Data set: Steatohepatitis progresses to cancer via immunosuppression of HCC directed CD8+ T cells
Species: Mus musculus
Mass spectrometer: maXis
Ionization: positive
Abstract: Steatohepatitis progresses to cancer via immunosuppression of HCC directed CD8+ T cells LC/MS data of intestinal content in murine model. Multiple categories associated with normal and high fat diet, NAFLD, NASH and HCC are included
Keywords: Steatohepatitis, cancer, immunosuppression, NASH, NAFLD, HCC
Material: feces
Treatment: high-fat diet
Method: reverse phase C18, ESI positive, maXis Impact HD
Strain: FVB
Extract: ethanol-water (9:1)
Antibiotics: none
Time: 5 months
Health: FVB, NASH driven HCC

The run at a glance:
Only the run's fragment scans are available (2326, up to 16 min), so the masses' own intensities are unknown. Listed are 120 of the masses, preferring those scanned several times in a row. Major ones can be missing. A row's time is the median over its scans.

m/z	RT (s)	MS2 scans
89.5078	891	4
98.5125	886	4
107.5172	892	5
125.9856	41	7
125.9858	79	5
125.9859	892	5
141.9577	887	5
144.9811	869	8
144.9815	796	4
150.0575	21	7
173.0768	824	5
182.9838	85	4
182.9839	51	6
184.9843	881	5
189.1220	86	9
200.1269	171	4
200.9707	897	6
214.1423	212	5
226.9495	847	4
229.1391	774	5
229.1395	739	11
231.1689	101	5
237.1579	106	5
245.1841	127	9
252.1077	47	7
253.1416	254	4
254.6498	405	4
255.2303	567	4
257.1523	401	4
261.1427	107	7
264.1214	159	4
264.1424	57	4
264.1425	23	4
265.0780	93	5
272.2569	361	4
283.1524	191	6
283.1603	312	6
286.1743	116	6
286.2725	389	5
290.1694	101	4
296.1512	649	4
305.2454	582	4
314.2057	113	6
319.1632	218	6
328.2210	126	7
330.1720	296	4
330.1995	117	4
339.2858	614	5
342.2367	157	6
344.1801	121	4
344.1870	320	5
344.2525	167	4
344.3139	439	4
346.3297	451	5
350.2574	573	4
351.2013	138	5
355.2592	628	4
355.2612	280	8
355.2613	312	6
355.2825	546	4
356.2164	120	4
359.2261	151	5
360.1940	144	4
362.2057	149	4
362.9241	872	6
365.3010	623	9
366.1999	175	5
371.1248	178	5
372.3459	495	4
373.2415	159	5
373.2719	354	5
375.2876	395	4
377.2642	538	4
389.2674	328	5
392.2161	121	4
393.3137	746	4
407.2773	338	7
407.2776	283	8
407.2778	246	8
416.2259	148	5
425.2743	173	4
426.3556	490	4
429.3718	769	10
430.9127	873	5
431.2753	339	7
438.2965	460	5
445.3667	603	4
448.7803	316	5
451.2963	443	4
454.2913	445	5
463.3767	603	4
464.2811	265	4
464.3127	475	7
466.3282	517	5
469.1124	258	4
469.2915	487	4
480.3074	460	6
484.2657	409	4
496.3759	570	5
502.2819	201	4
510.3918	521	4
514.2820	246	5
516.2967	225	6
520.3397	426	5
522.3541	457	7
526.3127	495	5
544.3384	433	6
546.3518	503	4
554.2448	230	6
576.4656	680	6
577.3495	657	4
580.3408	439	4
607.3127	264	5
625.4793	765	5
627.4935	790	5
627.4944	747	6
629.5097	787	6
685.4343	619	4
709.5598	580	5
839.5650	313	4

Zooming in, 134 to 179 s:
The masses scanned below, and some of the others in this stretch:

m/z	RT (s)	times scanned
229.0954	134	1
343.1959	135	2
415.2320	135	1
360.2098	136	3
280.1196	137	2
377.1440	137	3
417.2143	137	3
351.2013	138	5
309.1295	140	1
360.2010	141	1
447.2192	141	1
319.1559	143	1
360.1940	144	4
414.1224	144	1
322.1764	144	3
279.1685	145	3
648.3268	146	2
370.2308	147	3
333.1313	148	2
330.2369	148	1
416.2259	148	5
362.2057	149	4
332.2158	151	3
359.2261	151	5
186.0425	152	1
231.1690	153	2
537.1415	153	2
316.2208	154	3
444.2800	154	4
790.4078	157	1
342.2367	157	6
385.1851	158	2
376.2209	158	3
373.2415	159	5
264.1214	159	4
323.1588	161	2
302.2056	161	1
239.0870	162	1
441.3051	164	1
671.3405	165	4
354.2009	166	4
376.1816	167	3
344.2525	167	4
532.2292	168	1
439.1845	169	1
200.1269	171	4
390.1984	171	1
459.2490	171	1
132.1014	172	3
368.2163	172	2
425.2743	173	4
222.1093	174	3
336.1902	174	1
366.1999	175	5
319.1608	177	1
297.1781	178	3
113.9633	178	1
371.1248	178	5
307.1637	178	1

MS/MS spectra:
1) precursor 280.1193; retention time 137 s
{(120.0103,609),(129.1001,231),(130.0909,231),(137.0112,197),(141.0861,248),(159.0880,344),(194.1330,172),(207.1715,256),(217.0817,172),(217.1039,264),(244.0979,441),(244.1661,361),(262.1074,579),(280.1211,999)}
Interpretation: Losses from the precursor: H2O to 262.1074, 2 H2O to 244.0979. No formula scored well. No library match.

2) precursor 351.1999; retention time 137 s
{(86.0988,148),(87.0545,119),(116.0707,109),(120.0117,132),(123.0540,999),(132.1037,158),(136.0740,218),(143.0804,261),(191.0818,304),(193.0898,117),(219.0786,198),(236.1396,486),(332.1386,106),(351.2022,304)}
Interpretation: Likely formula C17H26N4O4 ([M+H]+, ion C17H27N4O4+). This scan alone may not settle the call.
Fragment ions: 87.0545 C3H7N2O+; 116.0707 C5H10NO2+; 123.0540 C6H7N2O+; 136.0740 C8H10NO+; 143.0804 C6H11N2O2+; 191.0818 C10H11N2O2+; 351.2022 precursor

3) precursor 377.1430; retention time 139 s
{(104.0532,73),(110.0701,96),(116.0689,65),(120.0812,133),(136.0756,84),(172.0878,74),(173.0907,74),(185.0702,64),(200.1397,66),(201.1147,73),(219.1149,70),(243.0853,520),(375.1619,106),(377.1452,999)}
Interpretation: Tentatively Riboflavin, Cc1cc2nc3c(=O)[nH]c(=O)nc-3n(CC(O)C(O)C(O)CO)c2cc1C (C17H20N4O6, [M+H]+). Class: Pteridines and derivatives.
Chance of each structure for C17H20N4O6 [M+H]+: Riboflavin, Cc1cc2nc3c(=O)[nH]c(=O)nc-3n(CC(O)C(O)C(O)CO)c2cc1C, p=0.58; something else, p=0.42
Fragment ions: 110.0701 C5H8N3+; 116.0689 C5H10NO2+; 120.0812 C8H10N+; 136.0756 C8H10NO+; 173.0907 C7H13N2O3+; 185.0702 C11H9N2O+; 377.1452 precursor

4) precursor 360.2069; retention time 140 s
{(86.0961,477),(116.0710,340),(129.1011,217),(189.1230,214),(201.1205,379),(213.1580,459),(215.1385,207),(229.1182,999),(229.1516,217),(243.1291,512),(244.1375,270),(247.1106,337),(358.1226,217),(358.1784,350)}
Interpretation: Small ions: 116.0710 C5H10NO2+, 86.0961 C5H12N+. No formula scored well. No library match.

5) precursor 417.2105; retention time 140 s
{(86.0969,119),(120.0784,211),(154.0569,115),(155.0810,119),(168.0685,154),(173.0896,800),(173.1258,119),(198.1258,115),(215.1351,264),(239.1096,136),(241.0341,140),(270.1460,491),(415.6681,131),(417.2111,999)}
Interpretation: [M+H]+ of C21H28N4O5; a weak lead is NC(Cc1ccccc1)C(=O)N1CCCC1C(=O)NCC(=O)N1CCCC1C(=O)O or something close to it. This scan alone may not settle the call.
Fragment ions: 86.0969 C5H12N+; 120.0784 C8H10N+; 155.0810 C7H11N2O2+; 173.0896 C7H13N2O3+; 173.1258 C8H17N2O2+; 198.1258 C14H16N+; 417.2111 precursor

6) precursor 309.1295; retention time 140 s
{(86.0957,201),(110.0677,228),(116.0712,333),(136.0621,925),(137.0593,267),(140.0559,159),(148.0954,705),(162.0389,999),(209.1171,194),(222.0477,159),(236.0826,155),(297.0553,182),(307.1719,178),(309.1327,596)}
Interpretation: Likely formula C12H16N6O4 ([M+H]+, ion C12H17N6O4+). This scan alone may not settle the call.
Fragment ions: 86.0957 C5H12N+; 116.0712 C5H10NO2+; 136.0621 C5H6N5+; 137.0593 C8H9O2+; 148.0954 C6H14NO3+; 162.0389 C6H4N5O+

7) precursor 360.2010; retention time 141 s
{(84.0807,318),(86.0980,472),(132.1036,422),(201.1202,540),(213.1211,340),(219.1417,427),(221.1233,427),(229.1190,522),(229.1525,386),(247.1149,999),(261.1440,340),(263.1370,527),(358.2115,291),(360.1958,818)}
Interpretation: Ion formula probably C13H26N7O5+. This spectrum alone may not be enough to confirm it.
Fragment ions: 84.0807 C5H10N+; 213.1211 C10H17N2O3+; 221.1233 C7H17N4O4+; 247.1149 C7H15N6O4+; 360.1958 precursor

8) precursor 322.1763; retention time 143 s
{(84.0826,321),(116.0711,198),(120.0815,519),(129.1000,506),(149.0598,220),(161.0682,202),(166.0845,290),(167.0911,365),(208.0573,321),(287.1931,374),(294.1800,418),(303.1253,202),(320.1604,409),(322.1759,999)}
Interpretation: Likely formula C16H23N3O4 ([M+H]+, ion C16H24N3O4+). This scan alone may not settle the call.
Fragment ions: 116.0711 C5H10NO2+; 120.0815 C8H10N+; 129.1000 C6H13N2O+; 149.0598 C9H9O2+; 166.0845 C9H12NO2+; 208.0573 C10H10NO4+; 294.1800 C15H24N3O3+ (CO lost); 322.1759 precursor

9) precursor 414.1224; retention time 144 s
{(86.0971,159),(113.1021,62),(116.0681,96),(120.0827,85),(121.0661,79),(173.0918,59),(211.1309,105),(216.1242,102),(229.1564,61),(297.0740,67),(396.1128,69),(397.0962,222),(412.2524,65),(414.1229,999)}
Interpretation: Losses from the precursor: NH3 to 397.0962, H2O to 396.1128. Small ions: 86.0971 C5H12N+. No formula scored well. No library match.

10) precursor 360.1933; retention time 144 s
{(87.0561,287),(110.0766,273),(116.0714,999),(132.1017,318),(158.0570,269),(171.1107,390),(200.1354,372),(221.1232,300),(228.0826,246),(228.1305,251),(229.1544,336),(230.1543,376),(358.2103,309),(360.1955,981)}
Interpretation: Small ions: 116.0714 C5H10NO2+, 87.0561 C3H7N2O+. No formula scored well. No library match.

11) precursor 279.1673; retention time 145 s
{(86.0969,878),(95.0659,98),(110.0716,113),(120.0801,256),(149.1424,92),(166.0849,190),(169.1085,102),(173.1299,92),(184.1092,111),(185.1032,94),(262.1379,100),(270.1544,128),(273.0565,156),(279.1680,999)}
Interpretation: Likely formula C15H22N2O3 ([M+H]+, ion C15H23N2O3+). Class: Carboxylic acids and derivatives. This scan alone may not settle the call.
Chance of each structure for C15H22N2O3 [M+H]+: H-Leu-Phe-OH, CC(C)CC(N)C(=O)NC(Cc1ccccc1)C(=O)O, p=0.12; H-Ile-Phe, CCC(C)C(N)C(=O)NC(Cc1ccccc1)C(=O)O, p=0.03; something else, p=0.85
Fragment ions: 86.0969 C5H12N+; 120.0801 C8H10N+; 166.0849 C9H12NO2+; 173.1299 C13H17+; 279.1680 precursor

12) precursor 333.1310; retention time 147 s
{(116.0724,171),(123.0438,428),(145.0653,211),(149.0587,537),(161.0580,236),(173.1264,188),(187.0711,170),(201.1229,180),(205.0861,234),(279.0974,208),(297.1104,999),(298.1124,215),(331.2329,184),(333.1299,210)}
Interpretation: Ion formula probably C18H21O6+. This scan alone may not settle the call.
Fragment ions: 123.0438 C7H7O2+; 145.0653 C10H9O+; 149.0587 C9H9O2+; 161.0580 C10H9O2+; 205.0861 C12H13O3+; 279.0974 C18H15O3+ (3 H2O lost); 297.1104 C18H17O4+ (2 H2O lost); 333.1299 precursor

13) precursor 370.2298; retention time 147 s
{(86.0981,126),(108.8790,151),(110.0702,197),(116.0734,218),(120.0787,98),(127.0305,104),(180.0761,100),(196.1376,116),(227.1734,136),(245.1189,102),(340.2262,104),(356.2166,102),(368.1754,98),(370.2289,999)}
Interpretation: Ion formula probably C18H32N3O5+. This scan alone may not settle the call.

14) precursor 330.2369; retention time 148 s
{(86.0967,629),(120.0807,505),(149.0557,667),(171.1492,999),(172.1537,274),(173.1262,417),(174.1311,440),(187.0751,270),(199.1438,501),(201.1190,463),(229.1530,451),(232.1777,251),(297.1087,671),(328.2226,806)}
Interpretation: Composition C16H32N3O4+; not identified further. This scan alone may not settle the call.

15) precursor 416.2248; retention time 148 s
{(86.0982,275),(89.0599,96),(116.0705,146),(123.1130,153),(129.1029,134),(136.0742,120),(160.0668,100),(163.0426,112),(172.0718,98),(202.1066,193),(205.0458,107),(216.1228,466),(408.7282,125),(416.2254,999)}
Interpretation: Composition C20H34NO8+; not identified further. This scan alone may not settle the call.

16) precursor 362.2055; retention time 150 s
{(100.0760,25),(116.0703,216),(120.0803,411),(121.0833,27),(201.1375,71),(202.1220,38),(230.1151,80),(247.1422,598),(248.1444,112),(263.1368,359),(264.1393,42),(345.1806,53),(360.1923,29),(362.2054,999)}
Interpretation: [M+H]+ of C19H27N3O4; a weak lead is Val-Phe-Pro, CC(C)C(N)C(=O)NC(Cc1ccccc1)C(=O)N1CCCC1C(=O)O or something close to it. Class: Carboxylic acids and derivatives.
Fragment ions: 100.0760 C5H10NO+; 116.0703 C5H10NO2+; 120.0803 C8H10N+; 201.1375 C13H17N2+; 202.1220 C13H16NO+; 230.1151 C14H16NO2+; 247.1422 C14H19N2O2+; 263.1368 C14H19N2O3+ (C5H9NO lost); 345.1806 C19H25N2O4+ (NH3 lost); 362.2054 precursor

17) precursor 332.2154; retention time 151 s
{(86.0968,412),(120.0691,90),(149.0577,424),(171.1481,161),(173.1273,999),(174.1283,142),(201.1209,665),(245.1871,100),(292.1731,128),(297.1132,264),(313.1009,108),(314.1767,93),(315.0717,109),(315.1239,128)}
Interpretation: Likely formula C15H29N3O5 ([M+H]+, ion C15H30N3O5+). This scan alone may not settle the call.
Chance of each structure for C15H29N3O5 [M+H]+: Ser-Leu-Leu, CC(C)CC(NC(=O)C(CC(C)C)NC(=O)C(N)CO)C(=O)O, p=0.14; Ser-Ile-Ile, CCC(C)C(NC(=O)C(NC(=O)C(N)CO)C(C)CC)C(=O)O, p=0.09; Thr-Val-Leu, CC(C)CC(NC(=O)C(NC(=O)C(N)C(C)O)C(C)C)C(=O)O, p=0.06; Ser-Ile-Leu, CCC(C)C(NC(=O)C(N)CO)C(=O)NC(CC(C)C)C(=O)O, p=0.06; Ser-Leu-Ile, CCC(C)C(NC(=O)C(CC(C)C)NC(=O)C(N)CO)C(=O)O, p=0.05; something else, p=0.60
Fragment ions: 86.0968 C5H12N+; 171.1481 C9H19N2O+; 173.1273 C8H17N2O2+; 201.1209 C9H17N2O3+

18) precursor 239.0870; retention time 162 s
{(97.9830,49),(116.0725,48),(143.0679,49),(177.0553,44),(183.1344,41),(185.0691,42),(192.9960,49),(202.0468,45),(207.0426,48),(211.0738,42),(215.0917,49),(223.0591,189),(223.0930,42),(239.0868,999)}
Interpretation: No formula scored well. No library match.

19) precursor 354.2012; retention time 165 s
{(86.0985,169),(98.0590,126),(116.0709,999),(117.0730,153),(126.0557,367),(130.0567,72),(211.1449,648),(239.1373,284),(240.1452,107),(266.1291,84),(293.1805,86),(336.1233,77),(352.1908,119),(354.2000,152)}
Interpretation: Likely formula C17H27N3O5 ([M+H]+, ion C17H28N3O5+). Class: Carboxylic acids and derivatives.
Chance of each structure for C17H27N3O5 [M+H]+: CCC(C)C(NC(=O)C1CCCN1C=O)C(=O)N1CCCC1C(=O)O (in silico), p=0.12; CC(C)CC(NC(=O)C1CCCN1C=O)C(=O)N1CCCC1C(=O)O (in silico), p=0.06; something else, p=0.82
Fragment ions: 98.0590 C5H8NO+; 116.0709 C5H10NO2+; 126.0557 C6H8NO2+; 239.1373 C12H19N2O3+; 266.1291 C16H16N3O+; 354.2000 precursor

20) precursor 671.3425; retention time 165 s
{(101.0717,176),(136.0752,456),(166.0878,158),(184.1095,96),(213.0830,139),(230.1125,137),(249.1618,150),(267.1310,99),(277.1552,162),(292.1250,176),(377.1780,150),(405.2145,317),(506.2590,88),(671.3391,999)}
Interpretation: Ion C37H42F3N8O+; neutral C37H41F3N8O, RDBE 20; structure open.
Fragment ions: 101.0717 C4H9N2O+; 136.0752 C8H10NO+; 671.3391 precursor

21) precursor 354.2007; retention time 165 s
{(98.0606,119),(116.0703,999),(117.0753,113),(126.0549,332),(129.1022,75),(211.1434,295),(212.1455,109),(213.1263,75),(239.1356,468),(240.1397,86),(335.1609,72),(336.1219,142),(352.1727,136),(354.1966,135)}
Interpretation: Likely formula C17H27N3O5 ([M+H]+, ion C17H28N3O5+). Class: Carboxylic acids and derivatives.
Chance of each structure for C17H27N3O5 [M+H]+: CCC(C)C(NC(=O)C1CCCN1C=O)C(=O)N1CCCC1C(=O)O (in silico), p=0.12; CC(C)CC(NC(=O)C1CCCN1C=O)C(=O)N1CCCC1C(=O)O (in silico), p=0.06; something else, p=0.82
Fragment ions: 98.0606 C5H8NO+; 116.0703 C5H10NO2+; 126.0549 C6H8NO2+; 129.1022 C6H13N2O+; 211.1434 C11H19N2O2+; 213.1263 C15H17O+; 239.1356 C12H19N2O3+; 354.1966 precursor

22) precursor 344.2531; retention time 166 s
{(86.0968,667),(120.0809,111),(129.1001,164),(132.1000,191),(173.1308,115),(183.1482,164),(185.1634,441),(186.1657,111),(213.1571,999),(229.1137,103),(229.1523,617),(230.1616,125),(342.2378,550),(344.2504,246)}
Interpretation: Likely formula C17H33N3O4 ([M+H]+, ion C17H34N3O4+).
Fragment ions: 86.0968 C5H12N+; 120.0809 C8H10N+; 129.1001 C6H13N2O+; 132.1000 C6H14NO2+; 173.1308 C13H17+; 183.1482 C10H19N2O+; 185.1634 C10H21N2O+; 213.1571 C11H21N2O2+; 229.1523 C11H21N2O3+; 344.2504 precursor

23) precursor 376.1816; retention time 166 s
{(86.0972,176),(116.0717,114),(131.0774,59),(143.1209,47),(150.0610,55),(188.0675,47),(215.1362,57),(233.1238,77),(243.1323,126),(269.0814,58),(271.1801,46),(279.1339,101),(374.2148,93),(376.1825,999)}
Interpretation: Comes out with scan 19, and together they fit one molecule, C17H27N3O5, as [M+H]+ there and [M+Na]+ here. That would make the ion C17H27N3NaO5+.
Fragment ions: 86.0972 C5H12N+; 116.0717 C5H10NO2+; 233.1238 C11H18N2NaO2+; 279.1339 C14H19N2O4+ (C3H8NNaO lost); 376.1825 precursor

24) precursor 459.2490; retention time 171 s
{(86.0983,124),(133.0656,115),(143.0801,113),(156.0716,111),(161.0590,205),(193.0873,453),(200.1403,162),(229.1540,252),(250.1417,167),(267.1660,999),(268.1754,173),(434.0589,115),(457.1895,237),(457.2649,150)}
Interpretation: Candidate ion formulas, none certain: C25H35N2O6+ 0.08. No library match.

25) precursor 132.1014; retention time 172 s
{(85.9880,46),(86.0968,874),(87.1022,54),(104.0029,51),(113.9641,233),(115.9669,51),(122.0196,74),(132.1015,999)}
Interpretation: [M+H]+ of C6H13NO2; a weak lead is Leucine, CC(C)CC(N)C(=O)O or something close to it.
Fragment ions: 86.0968 C5H12N+ (CH2O2 lost); 132.1015 precursor

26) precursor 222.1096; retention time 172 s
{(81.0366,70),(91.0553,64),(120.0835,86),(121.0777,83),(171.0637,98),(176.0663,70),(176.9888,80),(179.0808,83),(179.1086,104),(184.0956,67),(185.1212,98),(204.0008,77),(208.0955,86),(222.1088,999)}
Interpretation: Composition C10H17NNaO3+; not identified further. This ion alone may not settle the call.

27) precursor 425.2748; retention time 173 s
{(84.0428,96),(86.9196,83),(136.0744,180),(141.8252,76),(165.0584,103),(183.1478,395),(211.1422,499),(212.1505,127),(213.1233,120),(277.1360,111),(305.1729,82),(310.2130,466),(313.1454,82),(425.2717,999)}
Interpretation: Ion formula probably C21H37N4O5+. This scan alone may not settle the call.
Fragment ions: 136.0744 C8H10NO+; 183.1478 C10H19N2O+; 211.1422 C11H19N2O2+; 213.1233 C10H17N2O3+; 305.1729 C18H25O4+; 310.2130 C16H28N3O3+; 425.2717 precursor

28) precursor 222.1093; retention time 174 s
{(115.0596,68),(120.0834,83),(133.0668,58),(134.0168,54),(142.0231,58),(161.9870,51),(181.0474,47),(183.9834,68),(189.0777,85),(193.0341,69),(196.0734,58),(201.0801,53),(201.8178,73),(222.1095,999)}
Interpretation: Ion formula probably C10H17NNaO3+. This ion alone may not settle the call.

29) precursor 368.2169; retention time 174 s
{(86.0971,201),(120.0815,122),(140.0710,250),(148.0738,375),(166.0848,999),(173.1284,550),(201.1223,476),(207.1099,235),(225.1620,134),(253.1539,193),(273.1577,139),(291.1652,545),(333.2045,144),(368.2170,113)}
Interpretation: Likely formula C18H29N3O5 ([M+H]+, ion C18H30N3O5+). Class: Polypeptides.
Chance of each structure for C18H29N3O5 [M+H]+: CCC(C)C(NC(=O)C1CCCN1C(C)=O)C(=O)N1CCCC1C(=O)O (in silico), p=0.09; CC(=O)N1CCCC1C(=O)NC(CC(C)C)C(=O)N1CCCC1C(=O)O (in silico), p=0.05; something else, p=0.86
Fragment ions: 86.0971 C5H12N+; 120.0815 C8H10N+; 140.0710 C7H10NO2+; 148.0738 C9H10NO+; 166.0848 C9H12NO2+; 173.1284 C8H17N2O2+; 201.1223 C9H17N2O3+; 207.1099 C11H15N2O2+; 225.1620 C17H21+; 253.1539 C13H21N2O3+; 273.1577 C16H21N2O2+; 368.2170 precursor

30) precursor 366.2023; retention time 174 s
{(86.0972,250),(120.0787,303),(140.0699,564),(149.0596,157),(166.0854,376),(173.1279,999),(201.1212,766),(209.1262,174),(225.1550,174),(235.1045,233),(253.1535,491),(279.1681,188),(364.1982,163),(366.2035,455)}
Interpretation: Ion formula probably C18H28N3O5+.
Chance of each structure for C18H27N3O5 [M+H]+: Ser-Leu-Phe, CC(C)CC(NC(=O)C(N)CO)C(=O)NC(Cc1ccccc1)C(=O)O, p=0.15; Ser-Ile-Phe, CCC(C)C(NC(=O)C(N)CO)C(=O)NC(Cc1ccccc1)C(=O)O, p=0.11; Leu-Ser-Phe, CC(C)CC(N)C(=O)NC(CO)C(=O)NC(Cc1ccccc1)C(=O)O, p=0.08; Thr-Val-Phe, CC(C)C(NC(=O)C(N)C(C)O)C(=O)NC(Cc1ccccc1)C(=O)O, p=0.04; CC(C)CC(NC(=O)C(O)CN)C(=O)NC(Cc1ccccc1)C(=O)O, p=0.04; something else, p=0.58
Fragment ions: 86.0972 C5H12N+; 120.0787 C8H10N+; 140.0699 C7H10NO2+; 149.0596 C9H9O2+; 166.0854 C9H12NO2+; 173.1279 C8H17N2O2+; 201.1212 C9H17N2O3+; 209.1262 C11H17N2O2+; 235.1045 C12H15N2O3+; 253.1535 C13H21N2O3+; 279.1681 C15H23N2O3+ (C3H5NO2 lost); 366.2035 precursor

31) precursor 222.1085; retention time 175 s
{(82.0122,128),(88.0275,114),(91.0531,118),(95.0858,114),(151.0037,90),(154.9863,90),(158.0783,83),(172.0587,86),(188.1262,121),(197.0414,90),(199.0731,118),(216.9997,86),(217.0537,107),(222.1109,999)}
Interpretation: Ion formula probably C10H17NNaO3+. This ion alone may not settle the call.

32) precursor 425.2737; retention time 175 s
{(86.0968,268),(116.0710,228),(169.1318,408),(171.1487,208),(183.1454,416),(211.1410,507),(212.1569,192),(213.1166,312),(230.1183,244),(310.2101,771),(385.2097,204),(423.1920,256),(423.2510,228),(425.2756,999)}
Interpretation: Ion formula probably C21H37N4O5+. This scan alone may not settle the call.
Fragment ions: 86.0968 C5H12N+; 116.0710 C5H10NO2+; 169.1318 C9H17N2O+; 171.1487 C9H19N2O+; 213.1166 C5H17N4O5+; 230.1183 C14H16NO2+; 310.2101 C16H28N3O3+; 425.2756 precursor

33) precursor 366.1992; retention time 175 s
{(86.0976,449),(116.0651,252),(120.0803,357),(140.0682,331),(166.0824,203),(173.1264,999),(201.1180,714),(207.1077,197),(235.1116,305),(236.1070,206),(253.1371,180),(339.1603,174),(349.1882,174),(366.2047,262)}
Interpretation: Likely formula C18H27N3O5 ([M+H]+, ion C18H28N3O5+). This scan alone may not settle the call.
Chance of each structure for C18H27N3O5 [M+H]+: Ser-Leu-Phe, CC(C)CC(NC(=O)C(N)CO)C(=O)NC(Cc1ccccc1)C(=O)O, p=0.17; Ser-Ile-Phe, CCC(C)C(NC(=O)C(N)CO)C(=O)NC(Cc1ccccc1)C(=O)O, p=0.11; Leu-Ser-Phe, CC(C)CC(N)C(=O)NC(CO)C(=O)NC(Cc1ccccc1)C(=O)O, p=0.08; CC(C)CC(NC(=O)C(O)CN)C(=O)NC(Cc1ccccc1)C(=O)O, p=0.04; something else, p=0.60
Fragment ions: 86.0976 C5H12N+; 120.0803 C8H10N+; 140.0682 C7H10NO2+; 166.0824 C4H12N3O4+; 173.1264 C8H17N2O2+; 235.1116 C17H15O+; 236.1070 C16H14NO+; 366.2047 precursor

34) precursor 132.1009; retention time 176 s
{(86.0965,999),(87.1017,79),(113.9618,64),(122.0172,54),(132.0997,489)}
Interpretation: Likely formula C6H13NO2 ([M+H]+, ion C6H14NO2+). Class: Carboxylic acids and derivatives.
Chance of each structure for C6H13NO2 [M+H]+: Isoleucine, CCC(C)C(N)C(=O)O, p=0.16; Leucine, CC(C)CC(N)C(=O)O, p=0.05; something else, p=0.79
Fragment ions: 86.0965 C5H12N+ (CH2O2 lost); 132.0997 precursor

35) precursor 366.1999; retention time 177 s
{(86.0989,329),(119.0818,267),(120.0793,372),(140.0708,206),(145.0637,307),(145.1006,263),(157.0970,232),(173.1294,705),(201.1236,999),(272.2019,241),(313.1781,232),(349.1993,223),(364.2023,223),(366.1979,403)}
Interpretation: Likely formula C18H27N3O5 ([M+H]+, ion C18H28N3O5+). This scan alone may not settle the call.
Chance of each structure for C18H27N3O5 [M+H]+: Ser-Leu-Phe, CC(C)CC(NC(=O)C(N)CO)C(=O)NC(Cc1ccccc1)C(=O)O, p=0.16; Leu-Ser-Phe, CC(C)CC(N)C(=O)NC(CO)C(=O)NC(Cc1ccccc1)C(=O)O, p=0.15; Ser-Ile-Phe, CCC(C)C(NC(=O)C(N)CO)C(=O)NC(Cc1ccccc1)C(=O)O, p=0.04; CC(C)CC(NC(=O)C(O)CN)C(=O)NC(Cc1ccccc1)C(=O)O, p=0.04; Ser-Phe-Leu, CC(C)CC(NC(=O)C(Cc1ccccc1)NC(=O)C(N)CO)C(=O)O, p=0.03; something else, p=0.58
Fragment ions: 119.0818 C4H11N2O2+; 120.0793 C8H10N+; 140.0708 C7H10NO2+; 145.0637 C10H9O+; 145.1006 C11H13+; 157.0970 C7H13N2O2+; 173.1294 C8H17N2O2+; 201.1236 C9H17N2O3+; 366.1979 precursor

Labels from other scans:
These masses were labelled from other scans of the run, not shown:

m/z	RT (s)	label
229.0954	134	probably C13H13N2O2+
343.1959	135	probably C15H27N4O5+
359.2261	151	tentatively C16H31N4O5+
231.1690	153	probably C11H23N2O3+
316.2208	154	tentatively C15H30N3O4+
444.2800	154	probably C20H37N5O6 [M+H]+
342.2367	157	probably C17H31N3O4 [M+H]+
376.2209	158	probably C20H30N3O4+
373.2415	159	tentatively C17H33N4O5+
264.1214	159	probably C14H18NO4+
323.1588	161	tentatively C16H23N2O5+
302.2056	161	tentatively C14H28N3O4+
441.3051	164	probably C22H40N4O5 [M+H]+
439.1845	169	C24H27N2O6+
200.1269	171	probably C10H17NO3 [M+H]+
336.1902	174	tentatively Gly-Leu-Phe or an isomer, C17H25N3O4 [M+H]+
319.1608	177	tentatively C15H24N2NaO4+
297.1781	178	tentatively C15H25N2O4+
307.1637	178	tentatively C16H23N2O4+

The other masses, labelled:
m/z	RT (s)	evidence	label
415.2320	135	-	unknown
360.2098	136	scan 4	unknown
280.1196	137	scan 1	unknown
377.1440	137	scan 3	tentatively Riboflavin, C17H20N4O6 [M+H]+
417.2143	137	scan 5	tentatively NC(Cc1ccccc1)C(=O)N1CCCC1C(=O)NCC(=O)N1CCCC1C(=O)O or an isomer, C21H28N4O5 [M+H]+
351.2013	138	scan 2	probably C17H26N4O4 [M+H]+
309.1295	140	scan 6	probably C12H16N6O4 [M+H]+
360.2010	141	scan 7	tentatively C13H26N7O5+
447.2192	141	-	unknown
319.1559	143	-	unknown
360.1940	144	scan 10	unknown
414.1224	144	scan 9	unknown
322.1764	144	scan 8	probably C16H23N3O4 [M+H]+
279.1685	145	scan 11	probably C15H22N2O3 [M+H]+
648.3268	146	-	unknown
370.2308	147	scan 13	tentatively C18H32N3O5+
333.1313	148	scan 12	tentatively C18H21O6+
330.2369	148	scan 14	probably C16H32N3O4+
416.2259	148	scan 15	probably C20H34NO8+
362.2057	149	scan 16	tentatively Val-Phe-Pro or an isomer, C19H27N3O4 [M+H]+
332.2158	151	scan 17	probably C15H29N3O5 [M+H]+
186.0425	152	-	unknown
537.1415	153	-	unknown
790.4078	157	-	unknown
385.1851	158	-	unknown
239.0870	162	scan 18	unknown
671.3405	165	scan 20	C37H42F3N8O+
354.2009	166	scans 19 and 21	probably C17H27N3O5 [M+H]+
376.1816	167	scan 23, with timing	probably [M+Na]+ of the molecule that gives 354.2009 (C17H27N3O5)
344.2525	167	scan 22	probably C17H33N3O4 [M+H]+
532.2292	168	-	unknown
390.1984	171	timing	probably [M+Na]+ of the molecule that gives 368.2163 (C18H29N3O5)
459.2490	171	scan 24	unknown
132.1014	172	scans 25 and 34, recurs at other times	tentatively Leucine or an isomer, C6H13NO2 [M+H]+ (perhaps background, or a peak's tail)
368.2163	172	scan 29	probably C18H29N3O5 [M+H]+
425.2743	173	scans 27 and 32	tentatively C21H37N4O5+
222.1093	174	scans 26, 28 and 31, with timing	probably [M+Na]+ of the molecule that gives 200.1269 (C10H17NO3)
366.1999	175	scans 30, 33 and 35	probably C18H27N3O5 [M+H]+
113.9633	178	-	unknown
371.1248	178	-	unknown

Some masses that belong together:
- At 166 s, 2 masses probably come from one molecule, C17H27N3O5: 354.2009 [M+H]+ and 376.1816 [M+Na]+.
- At 171 s, 2 masses probably come from one molecule, C10H17NO3: 200.1269 [M+H]+ and 222.1093 [M+Na]+.
- At 172 s, 2 masses probably come from one molecule, C18H29N3O5: 368.2163 [M+H]+ and 390.1984 [M+Na]+.